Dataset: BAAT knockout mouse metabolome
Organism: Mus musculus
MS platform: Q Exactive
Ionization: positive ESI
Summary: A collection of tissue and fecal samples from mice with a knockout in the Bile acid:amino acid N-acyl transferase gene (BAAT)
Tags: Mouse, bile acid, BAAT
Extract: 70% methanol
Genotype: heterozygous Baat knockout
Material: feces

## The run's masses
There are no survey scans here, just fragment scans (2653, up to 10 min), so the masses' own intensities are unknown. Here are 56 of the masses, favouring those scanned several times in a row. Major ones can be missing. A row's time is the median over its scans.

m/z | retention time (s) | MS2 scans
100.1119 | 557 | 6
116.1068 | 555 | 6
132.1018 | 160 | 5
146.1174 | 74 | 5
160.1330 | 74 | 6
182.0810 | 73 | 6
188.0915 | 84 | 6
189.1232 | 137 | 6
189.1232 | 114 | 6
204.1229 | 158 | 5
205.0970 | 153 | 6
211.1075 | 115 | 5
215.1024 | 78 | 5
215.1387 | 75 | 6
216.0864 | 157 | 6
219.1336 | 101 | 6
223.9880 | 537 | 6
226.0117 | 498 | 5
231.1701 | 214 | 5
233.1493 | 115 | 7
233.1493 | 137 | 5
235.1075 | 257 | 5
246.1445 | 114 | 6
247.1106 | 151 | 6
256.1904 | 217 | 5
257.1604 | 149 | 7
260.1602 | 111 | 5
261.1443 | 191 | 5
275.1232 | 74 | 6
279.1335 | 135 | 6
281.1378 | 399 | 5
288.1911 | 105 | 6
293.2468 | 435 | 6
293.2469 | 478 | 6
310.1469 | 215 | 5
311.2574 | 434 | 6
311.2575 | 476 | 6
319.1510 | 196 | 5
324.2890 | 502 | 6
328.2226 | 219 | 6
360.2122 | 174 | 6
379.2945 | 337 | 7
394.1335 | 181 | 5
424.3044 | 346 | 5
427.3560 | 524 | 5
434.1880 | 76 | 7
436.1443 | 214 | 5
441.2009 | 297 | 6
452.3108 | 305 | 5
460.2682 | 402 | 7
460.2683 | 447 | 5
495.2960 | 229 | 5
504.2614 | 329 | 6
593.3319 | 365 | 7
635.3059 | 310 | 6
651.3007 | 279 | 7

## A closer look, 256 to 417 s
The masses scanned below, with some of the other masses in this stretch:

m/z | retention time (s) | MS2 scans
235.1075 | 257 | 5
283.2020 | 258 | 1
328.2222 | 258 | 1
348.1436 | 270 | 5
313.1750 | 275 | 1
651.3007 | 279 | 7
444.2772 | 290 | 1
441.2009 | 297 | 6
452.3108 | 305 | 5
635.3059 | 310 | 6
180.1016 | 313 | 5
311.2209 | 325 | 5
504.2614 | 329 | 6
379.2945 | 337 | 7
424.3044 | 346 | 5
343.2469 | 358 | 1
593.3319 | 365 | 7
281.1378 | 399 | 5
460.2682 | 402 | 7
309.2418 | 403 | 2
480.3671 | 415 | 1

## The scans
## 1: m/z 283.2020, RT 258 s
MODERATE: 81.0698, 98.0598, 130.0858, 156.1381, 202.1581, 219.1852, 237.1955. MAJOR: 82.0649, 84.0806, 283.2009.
Ion formula C15H27N2O3+; adduct and structure open. Estimated probability 0.96. Class: Carboxylic acids and derivatives.
Peaks:
  81.0698 = C6H9+
  82.0649 = C5H8N+
  84.0806 = C5H10N+
  98.0598 = C5H8NO+
  130.0858 = C6H12NO2+
  156.1381 = C9H18NO+
  202.1581 = C14H20N+
  219.1852 = C14H23N2+ (loss of CH2O2 + H2O)
  237.1955 = C14H25N2O+ (loss of CH2O2)
  283.2009 = precursor

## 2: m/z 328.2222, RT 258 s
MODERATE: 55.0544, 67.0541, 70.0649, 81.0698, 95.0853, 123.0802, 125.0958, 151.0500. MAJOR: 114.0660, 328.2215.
Ion formula C16H30N3O4+; adduct and structure open. This ion alone may not settle the call. Estimated probability 0.93.
Peaks:
  55.0544 = C4H7+
  67.0541 = C5H7+
  70.0649 = C4H8N+
  81.0698 = C6H9+
  95.0853 = C7H11+
  114.0660 = C4H8N3O+
  123.0802 = C8H11O+
  125.0958 = C8H13O+
  151.0500 = C7H7N2O2+
  328.2215 = precursor

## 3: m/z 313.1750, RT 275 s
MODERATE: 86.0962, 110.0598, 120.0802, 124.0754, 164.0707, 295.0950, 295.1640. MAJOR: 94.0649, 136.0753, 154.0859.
Formula C15H24N2O5 ([M+H]+), rings plus double bonds: 5. No structure assigned.
Peaks:
  86.0962 = C5H12N+
  94.0649 = C6H8N+
  110.0598 = C6H8NO+
  120.0802 = C8H10N+
  124.0754 = C7H10NO+
  136.0753 = C8H10NO+
  154.0859 = C8H12NO2+
  164.0707 = C9H10NO2+
  295.1640 = C15H23N2O4+ (loss of H2O)

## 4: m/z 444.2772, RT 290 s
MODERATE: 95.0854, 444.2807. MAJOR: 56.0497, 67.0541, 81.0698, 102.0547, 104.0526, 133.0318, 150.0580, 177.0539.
Level 4: C23H42NO5S+.
Peaks:
  56.0497 = C3H6N+
  67.0541 = C5H7+
  81.0698 = C6H9+
  95.0854 = C7H11+
  102.0547 = C4H8NO2+
  104.0526 = C4H10NS+
  133.0318 = C5H9O2S+
  150.0580 = C5H12NO2S+
  177.0539 = C10H9O3+
  444.2807 = precursor

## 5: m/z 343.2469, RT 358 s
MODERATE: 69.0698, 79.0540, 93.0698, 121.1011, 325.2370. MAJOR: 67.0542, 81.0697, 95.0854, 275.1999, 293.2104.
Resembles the [M+H]+ spectrum of FA 18:2;O (m/z 297.2424); the precursor differs by +CH2O2. Formula C19H34O5, [M+H]+. The scaffold is a hypothesis.
Peaks:
  67.0542 = C5H7+
  69.0698 = C5H9+
  79.0540 = C6H7+
  81.0697 = C6H9+
  93.0698 = C7H9+
  95.0854 = C7H11+
  121.1011 = C9H13+
  325.2370 = C19H33O4+ (loss of H2O)

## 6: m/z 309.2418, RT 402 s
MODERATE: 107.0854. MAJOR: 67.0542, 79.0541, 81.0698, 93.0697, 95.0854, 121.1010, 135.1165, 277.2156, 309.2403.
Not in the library, but it fragments like FA 18:3;O offset by +14.0157 = +CH2. That gives C19H32O3 ([M+H]+). Likely change: one more CH2 (methylated form or homolog). The scaffold is a hypothesis.
Peaks:
  67.0542 = C5H7+
  79.0541 = C6H7+
  81.0698 = C6H9+
  93.0697 = C7H9+
  95.0854 = C7H11+
  107.0854 = C8H11+
  121.1010 = C9H13+
  135.1165 = C10H15+
  277.2156 = C18H29O2+ (loss of CH4O)
  309.2403 = precursor

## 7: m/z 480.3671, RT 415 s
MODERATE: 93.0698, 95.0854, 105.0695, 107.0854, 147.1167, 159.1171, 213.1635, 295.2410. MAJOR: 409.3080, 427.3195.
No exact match. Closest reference: 3-Dehydrocholic acid, CC(CCC(=O)O)C1CCC2C3C(O)CC4CC(=O)CCC4(C)C3CC(O)C12C ([M+NH4]+ 424.3057), shifted by +56.0626 (+C4H8). Likely C28H46O5, observed as [M+NH4]+. The scaffold is a hypothesis.
Peaks:
  93.0698 = C7H9+
  95.0854 = C7H11+
  105.0695 = C8H9+
  107.0854 = C8H11+
  147.1167 = C11H15+
  159.1171 = C12H15+
  213.1635 = C16H21+
  409.3080 = C28H41O2+
  427.3195 = C28H43O3+ (loss of 2 H2O + NH3)

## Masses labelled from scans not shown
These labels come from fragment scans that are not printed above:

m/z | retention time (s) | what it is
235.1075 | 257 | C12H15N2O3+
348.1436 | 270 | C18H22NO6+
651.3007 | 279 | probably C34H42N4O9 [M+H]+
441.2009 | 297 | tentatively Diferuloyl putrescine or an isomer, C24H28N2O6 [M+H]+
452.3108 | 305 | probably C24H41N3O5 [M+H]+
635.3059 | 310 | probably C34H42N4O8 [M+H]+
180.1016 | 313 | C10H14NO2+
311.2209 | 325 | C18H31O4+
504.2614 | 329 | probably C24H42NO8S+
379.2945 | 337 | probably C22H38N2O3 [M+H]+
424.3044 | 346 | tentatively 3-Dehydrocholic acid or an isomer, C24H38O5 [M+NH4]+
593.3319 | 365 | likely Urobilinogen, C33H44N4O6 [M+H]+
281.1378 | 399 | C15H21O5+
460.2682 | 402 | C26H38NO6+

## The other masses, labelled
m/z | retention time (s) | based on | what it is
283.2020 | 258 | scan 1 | C15H27N2O3+
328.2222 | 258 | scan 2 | probably C16H30N3O4+
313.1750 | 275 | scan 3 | probably C15H24N2O5 [M+H]+
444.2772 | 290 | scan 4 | C23H42NO5S+
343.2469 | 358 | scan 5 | probably C19H34O5 [M+H]+
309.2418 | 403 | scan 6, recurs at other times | probably C19H32O3 [M+H]+ (perhaps background, or a peak's tail)
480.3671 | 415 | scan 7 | probably C28H46O5 [M+NH4]+